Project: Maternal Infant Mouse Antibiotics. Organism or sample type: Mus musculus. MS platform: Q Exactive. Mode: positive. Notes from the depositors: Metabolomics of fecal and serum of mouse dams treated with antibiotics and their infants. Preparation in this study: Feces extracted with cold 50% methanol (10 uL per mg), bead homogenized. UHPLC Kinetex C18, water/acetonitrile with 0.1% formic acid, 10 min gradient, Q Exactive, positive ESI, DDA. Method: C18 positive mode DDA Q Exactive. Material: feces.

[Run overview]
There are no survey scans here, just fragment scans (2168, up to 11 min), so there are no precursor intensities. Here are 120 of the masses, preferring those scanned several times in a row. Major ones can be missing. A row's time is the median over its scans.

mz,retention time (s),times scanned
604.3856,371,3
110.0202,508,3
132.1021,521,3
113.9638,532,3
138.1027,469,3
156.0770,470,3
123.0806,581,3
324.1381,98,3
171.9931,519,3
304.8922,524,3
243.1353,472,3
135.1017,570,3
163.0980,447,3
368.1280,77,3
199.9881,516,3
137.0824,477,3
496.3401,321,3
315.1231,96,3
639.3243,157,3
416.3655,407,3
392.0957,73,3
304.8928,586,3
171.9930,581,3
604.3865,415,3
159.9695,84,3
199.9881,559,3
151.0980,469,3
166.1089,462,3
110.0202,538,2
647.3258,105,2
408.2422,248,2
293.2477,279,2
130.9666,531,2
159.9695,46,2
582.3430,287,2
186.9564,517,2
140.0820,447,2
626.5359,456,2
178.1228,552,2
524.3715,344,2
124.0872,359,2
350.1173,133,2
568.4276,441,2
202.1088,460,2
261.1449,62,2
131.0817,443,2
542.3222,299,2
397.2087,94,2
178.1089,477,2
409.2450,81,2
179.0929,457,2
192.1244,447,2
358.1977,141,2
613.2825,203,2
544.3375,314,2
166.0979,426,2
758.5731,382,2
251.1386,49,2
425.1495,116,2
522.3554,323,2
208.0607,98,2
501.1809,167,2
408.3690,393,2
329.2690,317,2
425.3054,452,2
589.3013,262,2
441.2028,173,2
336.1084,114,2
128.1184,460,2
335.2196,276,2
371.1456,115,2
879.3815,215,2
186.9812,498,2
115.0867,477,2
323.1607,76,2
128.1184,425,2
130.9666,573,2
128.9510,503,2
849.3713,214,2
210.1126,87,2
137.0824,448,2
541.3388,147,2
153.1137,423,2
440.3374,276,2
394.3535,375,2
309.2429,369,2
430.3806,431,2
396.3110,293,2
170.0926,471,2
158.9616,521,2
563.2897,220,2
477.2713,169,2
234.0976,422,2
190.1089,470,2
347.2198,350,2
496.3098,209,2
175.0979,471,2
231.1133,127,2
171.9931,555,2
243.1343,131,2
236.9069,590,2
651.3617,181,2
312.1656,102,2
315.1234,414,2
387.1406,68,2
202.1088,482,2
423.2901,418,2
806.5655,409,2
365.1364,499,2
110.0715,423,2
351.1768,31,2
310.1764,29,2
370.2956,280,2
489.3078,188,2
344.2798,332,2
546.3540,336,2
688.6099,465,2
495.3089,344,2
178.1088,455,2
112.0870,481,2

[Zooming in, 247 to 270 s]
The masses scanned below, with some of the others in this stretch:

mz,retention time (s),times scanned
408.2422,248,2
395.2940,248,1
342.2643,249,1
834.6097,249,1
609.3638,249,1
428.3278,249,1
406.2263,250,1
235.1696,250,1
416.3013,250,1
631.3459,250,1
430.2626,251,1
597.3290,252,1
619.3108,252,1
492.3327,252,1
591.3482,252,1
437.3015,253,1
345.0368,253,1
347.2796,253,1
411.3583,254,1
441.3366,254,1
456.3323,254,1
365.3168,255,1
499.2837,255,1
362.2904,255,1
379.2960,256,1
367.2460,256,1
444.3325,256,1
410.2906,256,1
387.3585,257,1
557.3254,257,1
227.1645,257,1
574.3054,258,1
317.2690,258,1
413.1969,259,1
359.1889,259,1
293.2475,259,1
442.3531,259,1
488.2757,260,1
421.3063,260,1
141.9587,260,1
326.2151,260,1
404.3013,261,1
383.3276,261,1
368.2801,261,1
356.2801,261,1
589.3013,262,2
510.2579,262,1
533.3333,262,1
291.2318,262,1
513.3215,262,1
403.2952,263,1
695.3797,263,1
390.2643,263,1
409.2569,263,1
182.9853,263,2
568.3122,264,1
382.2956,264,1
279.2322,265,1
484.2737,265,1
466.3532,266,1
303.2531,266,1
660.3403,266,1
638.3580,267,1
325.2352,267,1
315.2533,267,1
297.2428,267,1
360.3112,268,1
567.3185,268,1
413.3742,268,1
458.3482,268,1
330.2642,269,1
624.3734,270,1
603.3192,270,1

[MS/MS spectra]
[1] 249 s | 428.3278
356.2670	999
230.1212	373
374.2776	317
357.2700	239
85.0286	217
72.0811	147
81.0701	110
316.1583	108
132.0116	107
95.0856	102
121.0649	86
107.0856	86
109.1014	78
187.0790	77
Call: Small ions: 121.0649 C8H9O+, 109.1014 C8H13+, 107.0856 C8H11+, 95.0856 C7H11+, 85.0286 C4H5O2+, 81.0701 C6H9+, 72.0811 C4H10N+. Formula: undetermined. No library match.

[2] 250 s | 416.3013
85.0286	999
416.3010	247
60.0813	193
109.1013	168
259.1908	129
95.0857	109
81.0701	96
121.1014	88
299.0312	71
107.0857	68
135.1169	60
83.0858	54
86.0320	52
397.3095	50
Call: [M+H]+ of CAR 15:1;O2, C22H41NO6 (rule-based lipid annotation).
Assigned peaks:
- 416.3010: C22H42NO6+ (precursor)
- 259.1908: C14H27O4+ (C8H15NO2 lost)
- 135.1169: C10H15+
- 121.1014: C9H13+
- 109.1013: C8H13+
- 107.0857: C8H11+
- 95.0857: C7H11+
- 85.0286: C4H5O2+
- 83.0858: C6H11+
- 81.0701: C6H9+
- 60.0813: C3H10N+

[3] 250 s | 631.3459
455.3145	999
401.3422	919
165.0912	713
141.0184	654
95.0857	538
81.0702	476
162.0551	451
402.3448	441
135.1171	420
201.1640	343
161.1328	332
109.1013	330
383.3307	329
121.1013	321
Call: Mass differences fit C6H8O6 to 455.3145. Small ions: 165.0912 C10H13O2+, 161.1328 C12H17+, 141.0184 C6H5O4+, 135.1171 C10H15+, 121.1013 C9H13+, 109.1013 C8H13+, 95.0857 C7H11+, 81.0702 C6H9+. Formula: undetermined. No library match.

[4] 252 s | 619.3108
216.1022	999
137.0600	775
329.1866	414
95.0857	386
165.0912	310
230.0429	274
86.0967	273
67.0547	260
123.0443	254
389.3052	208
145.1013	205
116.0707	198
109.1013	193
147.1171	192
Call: Small ions: 165.0912 C10H13O2+, 147.1171 C11H15+, 145.1013 C11H13+, 137.0600 C8H9O2+, 123.0443 C7H7O2+, 116.0707 C5H10NO2+, 109.1013 C8H13+, 95.0857 C7H11+, 86.0967 C5H12N+, 67.0547 C5H7+. Commonly read as 86.0967 (leucine or isoleucine immonium), though other structures fit. Formula: undetermined. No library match.

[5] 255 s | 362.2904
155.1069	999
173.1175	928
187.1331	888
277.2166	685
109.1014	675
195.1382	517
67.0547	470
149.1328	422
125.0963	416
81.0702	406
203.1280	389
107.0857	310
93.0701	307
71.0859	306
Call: Likely formula C19H36O5 ([M+NH4]+, ion C19H40NO5+). Confidence 0.98. Likely class: Fatty Acyls.
Assigned peaks:
- 277.2166: C18H29O2+
- 203.1280: C10H19O4+ (C9H21NO lost)
- 195.1382: C12H19O2+
- 187.1331: C10H19O3+ (C9H21NO2 lost)
- 173.1175: C9H17O3+ (C10H23NO2 lost)
- 155.1069: C9H15O2+
- 149.1328: C11H17+
- 125.0963: C8H13O+
- 109.1014: C8H13+
- 107.0857: C8H11+
- 93.0701: C7H9+
- 81.0702: C6H9+
- 71.0859: C5H11+
- 67.0547: C5H7+

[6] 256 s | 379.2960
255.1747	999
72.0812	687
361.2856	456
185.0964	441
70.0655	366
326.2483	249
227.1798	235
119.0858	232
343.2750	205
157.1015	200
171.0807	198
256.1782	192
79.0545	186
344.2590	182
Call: Likely formula C22H38N2O3 ([M+H]+, ion C22H39N2O3+). Confidence 0.88.
Assigned peaks:
- 361.2856: C22H37N2O2+ (H2O lost)
- 344.2590: C22H34NO2+ (H2O + NH3 lost)
- 343.2750: C22H35N2O+ (2 H2O lost)
- 326.2483: C22H32NO+ (2 H2O + NH3 lost)
- 185.0964: C13H13O+
- 171.0807: C12H11O+
- 157.1015: C12H13+
- 119.0858: C9H11+
- 79.0545: C6H7+
- 72.0812: C4H10N+
- 70.0655: C4H8N+

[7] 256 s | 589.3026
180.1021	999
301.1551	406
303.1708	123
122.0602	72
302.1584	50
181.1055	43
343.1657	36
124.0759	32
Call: Likely formula C33H40N4O6 ([M+H]+, ion C33H41N4O6+). Confidence 0.98. Likely class: Tetrapyrroles and derivatives.
Chance of each structure for C33H40N4O6 [M+H]+:
- C=CC1=C(C)C(Cc2[nH]c(Cc3[nH]c(CC4NC(=O)C(C)=C4C=C)c(C)c3CCC(=O)O)c(CCC(=O)O)c2C)NC1=O: 0.40
- C=CC1=C(C)C(Cc2[nH]c(Cc3[nH]c(CC4NC(=O)C(C=C)=C4C)c(C)c3CCC(=O)O)c(CCC(=O)O)c2C)NC1=O (in silico): 0.03
- something else: 0.57
Assigned peaks:
- 303.1708: C17H23N2O3+
- 301.1551: C17H21N2O3+
- 180.1021: C10H14NO2+
- 122.0602: C7H8NO+

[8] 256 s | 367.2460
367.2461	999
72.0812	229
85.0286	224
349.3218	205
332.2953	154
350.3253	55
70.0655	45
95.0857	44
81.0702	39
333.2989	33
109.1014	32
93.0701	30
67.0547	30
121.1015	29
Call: Appears at about the same time as scan 5, and the two masses fit one molecule, C19H36O5, as [M+NH4]+ there and [M+Na]+ here. From this scan alone: Small ions: 121.1015 C9H13+, 109.1014 C8H13+, 95.0857 C7H11+, 93.0701 C7H9+, 85.0286 C4H5O2+, 81.0702 C6H9+, 72.0812 C4H10N+, 70.0655 C4H8N+, 67.0547 C5H7+. Commonly read as 70.0655 (proline immonium), though other structures fit. Formula: undetermined. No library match.

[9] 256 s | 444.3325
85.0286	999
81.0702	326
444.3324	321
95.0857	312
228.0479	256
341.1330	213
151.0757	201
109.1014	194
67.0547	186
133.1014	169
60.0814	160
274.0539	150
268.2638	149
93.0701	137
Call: Lipid: CAR 17:1;O2 (C24H45NO6, [M+H]+).
Assigned peaks:
- 444.3324: C24H46NO6+ (precursor)
- 268.2638: C17H34NO+ (C7H12O5 lost)
- 151.0757: C9H11O2+
- 133.1014: C10H13+
- 109.1014: C8H13+
- 95.0857: C7H11+
- 93.0701: C7H9+
- 85.0286: C4H5O2+
- 81.0702: C6H9+
- 67.0547: C5H7+
- 60.0814: C3H10N+

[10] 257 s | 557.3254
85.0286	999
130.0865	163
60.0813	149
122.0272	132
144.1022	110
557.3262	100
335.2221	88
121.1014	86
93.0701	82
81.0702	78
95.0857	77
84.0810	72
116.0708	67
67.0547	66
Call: Small ions: 144.1022 C7H14NO2+, 130.0865 C6H12NO2+, 121.1014 C9H13+, 116.0708 C5H10NO2+, 95.0857 C7H11+, 93.0701 C7H9+, 85.0286 C4H5O2+, 84.0810 C5H10N+, 81.0702 C6H9+, 67.0547 C5H7+, 60.0813 C3H10N+. Commonly read as 85.0286 (the acylcarnitine marker), though other structures fit. Formula: undetermined. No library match.

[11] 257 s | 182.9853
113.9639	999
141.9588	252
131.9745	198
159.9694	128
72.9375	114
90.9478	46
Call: Likely inorganic or metal-containing ion. Confidence 0.80.

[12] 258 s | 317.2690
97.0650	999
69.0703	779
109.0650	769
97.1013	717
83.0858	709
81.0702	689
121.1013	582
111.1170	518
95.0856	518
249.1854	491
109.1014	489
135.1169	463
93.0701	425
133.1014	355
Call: [M+H]+ of C18H36O4; probably 9,10-Dihydroxystearic acid, CCCCCCCCC(O)C(O)CCCCCCCC(=O)O or a near isomer. Confidence 0.81. Likely class: Fatty Acyls.
Assigned peaks:
- 135.1169: C10H15+
- 133.1014: C10H13+
- 121.1013: C9H13+
- 111.1170: C8H15+
- 109.1014: C8H13+
- 109.0650: C7H9O+
- 97.1013: C7H13+
- 97.0650: C6H9O+
- 95.0856: C7H11+
- 93.0701: C7H9+
- 83.0858: C6H11+
- 81.0702: C6H9+
- 69.0703: C5H9+

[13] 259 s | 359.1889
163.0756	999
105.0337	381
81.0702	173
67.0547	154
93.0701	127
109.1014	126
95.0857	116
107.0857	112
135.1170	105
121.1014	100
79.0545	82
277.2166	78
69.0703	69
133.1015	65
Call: Small ions: 135.1170 C10H15+, 133.1015 C10H13+, 121.1014 C9H13+, 109.1014 C8H13+, 107.0857 C8H11+, 95.0857 C7H11+, 93.0701 C7H9+, 81.0702 C6H9+, 79.0545 C6H7+, 69.0703 C5H9+, 67.0547 C5H7+. Candidate ion formulas, none certain: C18H31O5S+, score 0.37; C21H28ClN2O+, score 0.23. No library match.

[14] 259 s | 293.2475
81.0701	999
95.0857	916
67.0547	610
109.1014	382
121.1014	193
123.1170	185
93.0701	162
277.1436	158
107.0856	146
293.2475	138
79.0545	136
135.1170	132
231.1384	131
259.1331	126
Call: A weak lead: FA 18:3 methyl ester, C19H32O2, [M+H]+. Confidence 0.83.
Assigned peaks:
- 293.2475: C19H33O2+ (precursor)
- 135.1170: C10H15+ (C9H18O2 lost)
- 123.1170: C9H15+ (C10H18O2 lost)
- 121.1014: C9H13+ (C10H20O2 lost)
- 109.1014: C8H13+ (C11H20O2 lost)
- 107.0856: C8H11+ (C11H22O2 lost)
- 95.0857: C7H11+ (C12H22O2 lost)
- 93.0701: C7H9+
- 81.0701: C6H9+
- 79.0545: C6H7+
- 67.0547: C5H7+

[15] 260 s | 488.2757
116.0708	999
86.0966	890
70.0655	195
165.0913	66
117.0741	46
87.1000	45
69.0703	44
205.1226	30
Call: Ion formula probably C26H38N3O6+. Confidence 0.88. Likely class: Carboxylic acids and derivatives.
Assigned peaks:
- 165.0913: C10H13O2+
- 116.0708: C5H10NO2+
- 86.0966: C5H12N+
- 70.0655: C4H8N+
- 69.0703: C5H9+

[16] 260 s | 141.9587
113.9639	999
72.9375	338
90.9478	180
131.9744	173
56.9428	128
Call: Likely inorganic or metal-containing ion. Confidence 0.80.

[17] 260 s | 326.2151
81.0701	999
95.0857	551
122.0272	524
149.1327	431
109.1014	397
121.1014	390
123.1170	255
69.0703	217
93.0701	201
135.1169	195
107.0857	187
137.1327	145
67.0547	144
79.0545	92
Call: [M+H]+ of C18H31NO2S; best candidate, uncertain: S-farnesylcysteine, CC(C)=CCCC(C)=CCCC(C)=CCSCC(N)C(=O)O. Confidence 0.70. Likely class: Prenol lipids.
Chance of each structure for C18H31NO2S [M+H]+:
- S-farnesylcysteine, CC(C)=CCCC(C)=CCCC(C)=CCSCC(N)C(=O)O: 0.70
- CC(C)=CCCC(C)=CCCC(C)=CCNC(CS)C(=O)O: 0.08
- something else: 0.22
Assigned peaks:
- 149.1327: C11H17+ (C7H15NO2S lost)
- 137.1327: C10H17+ (C8H15NO2S lost)
- 135.1169: C10H15+ (C8H17NO2S lost)
- 123.1170: C9H15+
- 122.0272: C3H8NO2S+
- 121.1014: C9H13+
- 109.1014: C8H13+
- 107.0857: C8H11+
- 95.0857: C7H11+
- 93.0701: C7H9+
- 81.0701: C6H9+
- 79.0545: C6H7+
- 69.0703: C5H9+
- 67.0547: C5H7+

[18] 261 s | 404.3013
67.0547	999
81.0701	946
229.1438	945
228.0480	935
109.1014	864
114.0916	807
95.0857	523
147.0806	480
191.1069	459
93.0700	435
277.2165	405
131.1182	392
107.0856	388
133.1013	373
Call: The ion is C21H42NO6+. A better scan would help confirm this. Confidence 0.96.
Assigned peaks:
- 277.2165: C18H29O2+
- 229.1438: C12H21O4+ (C9H21NO2 lost)
- 191.1069: C12H15O2+
- 147.0806: C10H11O+
- 133.1013: C10H13+
- 109.1014: C8H13+
- 107.0856: C8H11+
- 95.0857: C7H11+
- 93.0700: C7H9+
- 81.0701: C6H9+
- 67.0547: C5H7+

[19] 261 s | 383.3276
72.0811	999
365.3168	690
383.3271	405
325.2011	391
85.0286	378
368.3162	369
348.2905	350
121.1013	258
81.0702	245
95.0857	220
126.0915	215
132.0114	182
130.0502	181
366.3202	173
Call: Likely formula C22H42N2O3 ([M+H]+, ion C22H43N2O3+). A better scan would help confirm this. Confidence 0.92.
Assigned peaks:
- 383.3271: C22H43N2O3+ (precursor)
- 365.3168: C22H41N2O2+ (H2O lost)
- 348.2905: C22H38NO2+ (H2O + NH3 lost)
- 130.0502: C5H8NO3+
- 126.0915: C7H12NO+
- 121.1013: C9H13+
- 95.0857: C7H11+
- 85.0286: C4H5O2+
- 81.0702: C6H9+
- 72.0811: C4H10N+

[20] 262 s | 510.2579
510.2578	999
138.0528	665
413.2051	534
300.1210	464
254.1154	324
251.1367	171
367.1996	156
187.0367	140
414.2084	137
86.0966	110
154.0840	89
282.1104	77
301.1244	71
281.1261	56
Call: Likely formula C26H37N3O6 ([M+Na]+, ion C26H37N3NaO6+). Confidence 0.74.
Assigned peaks:
- 510.2578: C26H37N3NaO6+ (precursor)
- 413.2051: C21H30N2NaO5+ (C5H7NO lost)
- 367.1996: C20H28N2NaO3+ (C6H9NO3 lost)
- 300.1210: C15H19NNaO4+
- 282.1104: C15H17NNaO3+
- 281.1261: C15H18N2NaO2+
- 254.1154: C14H17NNaO2+
- 251.1367: C11H20N2NaO3+
- 187.0367: C9H8NaO3+
- 154.0840: C6H13NNaO2+
- 138.0528: C5H9NNaO2+
- 86.0966: C5H12N+

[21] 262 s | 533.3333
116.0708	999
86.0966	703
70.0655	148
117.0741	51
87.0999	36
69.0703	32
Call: Small ions: 116.0708 C5H10NO2+, 86.0966 C5H12N+, 70.0655 C4H8N+. Formula: undetermined. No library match.

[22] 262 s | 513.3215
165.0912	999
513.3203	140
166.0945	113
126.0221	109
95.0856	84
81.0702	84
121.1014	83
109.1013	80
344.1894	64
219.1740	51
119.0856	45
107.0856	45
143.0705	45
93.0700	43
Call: Candidate ion formulas, none certain: C31H45O6+, score 0.70. Assuming C31H45O6+: assigned ions: 219.1740 C15H23O+, 165.0912 C10H13O2+, 143.0705 C7H11O3+, 121.1014 C9H13+, 119.0856 C9H11+, 109.1013 C8H13+, 107.0856 C8H11+, 95.0856 C7H11+, 93.0700 C7H9+, 81.0702 C6H9+. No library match.

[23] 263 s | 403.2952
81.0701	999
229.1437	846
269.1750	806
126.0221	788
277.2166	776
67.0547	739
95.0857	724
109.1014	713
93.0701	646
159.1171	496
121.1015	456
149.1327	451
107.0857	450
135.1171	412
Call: Small ions: 159.1171 C12H15+, 149.1327 C11H17+, 135.1171 C10H15+, 121.1015 C9H13+, 109.1014 C8H13+, 107.0857 C8H11+, 95.0857 C7H11+, 93.0701 C7H9+, 81.0701 C6H9+, 67.0547 C5H7+. Formula: undetermined. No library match.

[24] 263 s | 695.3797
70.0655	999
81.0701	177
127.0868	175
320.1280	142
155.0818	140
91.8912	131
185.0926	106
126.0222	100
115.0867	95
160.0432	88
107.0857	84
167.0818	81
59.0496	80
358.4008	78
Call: Small ions: 167.0818 C8H11N2O2+, 155.0818 C7H11N2O2+, 127.0868 C6H11N2O+, 115.0867 C5H11N2O+, 107.0857 C8H11+, 81.0701 C6H9+, 70.0655 C4H8N+, 59.0496 C3H7O+. Commonly read as 70.0655 (proline immonium), though other structures fit. Formula: undetermined. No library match.

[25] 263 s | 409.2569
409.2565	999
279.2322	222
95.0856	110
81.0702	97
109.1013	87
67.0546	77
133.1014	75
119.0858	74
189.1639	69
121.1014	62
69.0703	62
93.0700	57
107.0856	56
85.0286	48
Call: Likely formula C21H38O6 ([M+Na]+, ion C21H38NaO6+). This ion alone may not settle the call. Confidence 0.88.
Assigned peaks:
- 409.2565: C21H38NaO6+ (precursor)
- 279.2322: C18H31O2+ (C3H7NaO4 lost)
- 189.1639: C14H21+
- 133.1014: C10H13+
- 121.1014: C9H13+
- 119.0858: C9H11+
- 109.1013: C8H13+
- 107.0856: C8H11+
- 95.0856: C7H11+
- 93.0700: C7H9+
- 85.0286: C4H5O2+
- 81.0702: C6H9+
- 69.0703: C5H9+
- 67.0546: C5H7+

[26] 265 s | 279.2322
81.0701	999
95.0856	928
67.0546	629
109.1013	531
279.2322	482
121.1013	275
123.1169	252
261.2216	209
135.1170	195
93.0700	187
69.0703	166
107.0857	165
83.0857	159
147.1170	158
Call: The ion is C18H31O2+. Confidence 1.00. Likely class: Fatty Acyls.
Assigned peaks:
- 279.2322: C18H31O2+ (precursor)
- 261.2216: C18H29O+ (H2O lost)
- 147.1170: C11H15+ (C7H16O2 lost)
- 135.1170: C10H15+ (C8H16O2 lost)
- 123.1169: C9H15+ (C9H16O2 lost)
- 121.1013: C9H13+ (C9H18O2 lost)
- 109.1013: C8H13+ (C10H18O2 lost)
- 107.0857: C8H11+ (C10H20O2 lost)
- 95.0856: C7H11+ (C11H20O2 lost)
- 93.0700: C7H9+ (C11H22O2 lost)
- 83.0857: C6H11+ (C12H20O2 lost)
- 81.0701: C6H9+ (C12H22O2 lost)
- 69.0703: C5H9+
- 67.0546: C5H7+

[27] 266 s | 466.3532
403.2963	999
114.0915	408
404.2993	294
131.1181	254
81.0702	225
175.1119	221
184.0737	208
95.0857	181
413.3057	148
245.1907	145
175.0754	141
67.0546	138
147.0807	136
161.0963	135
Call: The ion is C27H48NO5+. Confidence 0.97. Likely class: Steroids and steroid derivatives. A better scan would help confirm this.
Assigned peaks:
- 413.3057: C27H41O3+ (2 H2O + NH3 lost)
- 245.1907: C17H25O+
- 175.1119: C12H15O+
- 175.0754: C11H11O2+
- 161.0963: C11H13O+
- 147.0807: C10H11O+
- 95.0857: C7H11+
- 81.0702: C6H9+
- 67.0546: C5H7+

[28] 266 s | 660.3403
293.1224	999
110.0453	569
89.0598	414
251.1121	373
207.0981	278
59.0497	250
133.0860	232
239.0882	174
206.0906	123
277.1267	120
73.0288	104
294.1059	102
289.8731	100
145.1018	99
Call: Small ions: 145.1018 C11H13+, 133.0860 C6H13O3+, 89.0598 C4H9O2+, 73.0288 C3H5O2+, 59.0497 C3H7O+. Commonly read as 133.0860 (polyethylene glycol unit), 89.0598 (polyethylene glycol unit), though other structures fit. Formula: undetermined. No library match.

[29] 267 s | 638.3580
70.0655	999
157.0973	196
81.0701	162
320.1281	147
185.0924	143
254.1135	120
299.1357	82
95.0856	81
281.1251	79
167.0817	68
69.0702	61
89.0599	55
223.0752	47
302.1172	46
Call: Small ions: 167.0817 C8H11N2O2+, 157.0973 C7H13N2O2+, 95.0856 C7H11+, 89.0599 C4H9O2+, 81.0701 C6H9+, 70.0655 C4H8N+, 69.0702 C5H9+. Commonly read as 70.0655 (proline immonium), though other structures fit. Formula: undetermined. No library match.

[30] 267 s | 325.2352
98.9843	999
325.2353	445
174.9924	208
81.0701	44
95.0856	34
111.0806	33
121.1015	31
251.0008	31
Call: Ion formula probably C17H34NaO4+. A better scan would help confirm this.

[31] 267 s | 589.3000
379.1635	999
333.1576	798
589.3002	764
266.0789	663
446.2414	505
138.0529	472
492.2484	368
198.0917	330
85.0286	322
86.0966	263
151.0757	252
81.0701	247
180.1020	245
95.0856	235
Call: Small ions: 151.0757 C9H11O2+, 95.0856 C7H11+, 86.0966 C5H12N+, 85.0286 C4H5O2+, 81.0701 C6H9+. Commonly read as 86.0966 (leucine or isoleucine immonium), though other structures fit. Formula: undetermined. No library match.

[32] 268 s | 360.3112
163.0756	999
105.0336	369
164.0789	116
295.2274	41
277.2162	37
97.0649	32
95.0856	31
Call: Candidate ion formulas, none certain: C20H42NO4+, score 0.69. Top candidate: [M+NH4]+ of C20H38O4. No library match.

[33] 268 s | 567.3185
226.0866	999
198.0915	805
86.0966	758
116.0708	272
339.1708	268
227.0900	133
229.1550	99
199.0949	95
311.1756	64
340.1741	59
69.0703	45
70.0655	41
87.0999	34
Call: Small ions: 116.0708 C5H10NO2+, 86.0966 C5H12N+. Commonly read as 86.0966 (leucine or isoleucine immonium), though other structures fit. Candidate ion formulas, none certain: C31H43N4O6+, score 0.18. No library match.

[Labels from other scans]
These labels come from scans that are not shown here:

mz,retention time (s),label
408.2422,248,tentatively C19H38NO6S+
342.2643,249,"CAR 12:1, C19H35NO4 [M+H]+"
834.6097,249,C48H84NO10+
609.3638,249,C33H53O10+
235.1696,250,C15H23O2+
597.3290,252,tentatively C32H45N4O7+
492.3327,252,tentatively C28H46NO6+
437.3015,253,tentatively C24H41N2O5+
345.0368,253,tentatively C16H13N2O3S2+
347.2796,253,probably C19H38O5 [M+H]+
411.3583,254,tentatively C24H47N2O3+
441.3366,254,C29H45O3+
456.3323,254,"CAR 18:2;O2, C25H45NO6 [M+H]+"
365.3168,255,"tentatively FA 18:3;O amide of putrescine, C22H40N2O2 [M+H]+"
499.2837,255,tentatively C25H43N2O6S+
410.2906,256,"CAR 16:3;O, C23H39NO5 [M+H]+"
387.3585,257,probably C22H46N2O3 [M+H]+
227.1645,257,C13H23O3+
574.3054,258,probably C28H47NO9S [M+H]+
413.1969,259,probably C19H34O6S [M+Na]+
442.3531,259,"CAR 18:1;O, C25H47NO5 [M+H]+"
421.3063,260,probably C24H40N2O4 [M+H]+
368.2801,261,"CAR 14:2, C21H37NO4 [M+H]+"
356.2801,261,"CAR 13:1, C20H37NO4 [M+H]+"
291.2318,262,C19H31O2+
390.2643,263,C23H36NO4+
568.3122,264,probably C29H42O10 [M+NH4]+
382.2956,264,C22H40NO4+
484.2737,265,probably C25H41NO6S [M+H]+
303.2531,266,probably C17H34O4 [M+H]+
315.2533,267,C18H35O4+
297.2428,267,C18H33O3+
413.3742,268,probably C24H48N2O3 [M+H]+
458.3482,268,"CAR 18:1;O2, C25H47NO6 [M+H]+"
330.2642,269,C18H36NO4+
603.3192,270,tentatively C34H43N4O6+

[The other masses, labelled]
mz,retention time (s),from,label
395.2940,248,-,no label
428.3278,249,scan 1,no label
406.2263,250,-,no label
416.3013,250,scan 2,"CAR 15:1;O2, C22H41NO6 [M+H]+"
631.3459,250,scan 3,no label
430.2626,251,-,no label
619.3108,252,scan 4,no label
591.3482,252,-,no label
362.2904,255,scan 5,probably C19H36O5 [M+NH4]+
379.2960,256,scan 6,probably C22H38N2O3 [M+H]+
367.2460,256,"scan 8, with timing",probably [M+Na]+ of the molecule that gives 362.2904 (C19H36O5)
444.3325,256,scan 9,"CAR 17:1;O2, C24H45NO6 [M+H]+"
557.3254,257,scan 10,no label
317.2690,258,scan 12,"likely 9,10-Dihydroxystearic acid or an isomer, C18H36O4 [M+H]+"
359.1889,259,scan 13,no label
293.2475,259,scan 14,"tentatively FA 18:3 methyl ester, C19H32O2 [M+H]+"
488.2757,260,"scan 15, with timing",probably [M+H]+ of the molecule that gives 510.2579 (C26H37N3O6)
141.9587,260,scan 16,probably an inorganic or metal-containing ion
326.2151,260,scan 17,"tentatively S-farnesylcysteine, C18H31NO2S [M+H]+"
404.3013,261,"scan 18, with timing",probably [M+NH4]+ of the molecule that gives 409.2569 (C21H38O6)
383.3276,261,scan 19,probably C22H42N2O3 [M+H]+
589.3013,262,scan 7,probably C33H40N4O6 [M+H]+
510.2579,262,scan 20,probably C26H37N3O6 [M+Na]+
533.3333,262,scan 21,no label
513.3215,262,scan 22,no label
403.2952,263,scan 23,no label
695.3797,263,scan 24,no label
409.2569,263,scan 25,probably C21H38O6 [M+Na]+
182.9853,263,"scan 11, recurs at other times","probably an inorganic or metal-containing ion (perhaps background, or a peak's tail)"
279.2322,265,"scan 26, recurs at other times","C18H31O2+ (perhaps background, or a peak's tail)"
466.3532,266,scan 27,probably C27H48NO5+
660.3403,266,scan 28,no label
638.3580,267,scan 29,no label
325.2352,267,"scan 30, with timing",probably [M+Na]+ of the molecule that gives 303.2531 (C17H34O4)
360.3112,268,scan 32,no label
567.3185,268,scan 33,no label
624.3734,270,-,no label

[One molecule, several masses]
- At 255 s, 2 masses probably come from one molecule, C19H36O5: 362.2904 [M+NH4]+ and 367.2460 [M+Na]+.
- At 262 s, 2 masses probably come from one molecule, C26H37N3O6: 510.2579 [M+Na]+ and 488.2757 [M+H]+.
- At 263 s, 2 masses probably come from one molecule, C21H38O6: 409.2569 [M+Na]+ and 404.3013 [M+NH4]+.
- At 266 s, 2 masses probably come from one molecule, C17H34O4: 303.2531 [M+H]+ and 325.2352 [M+Na]+.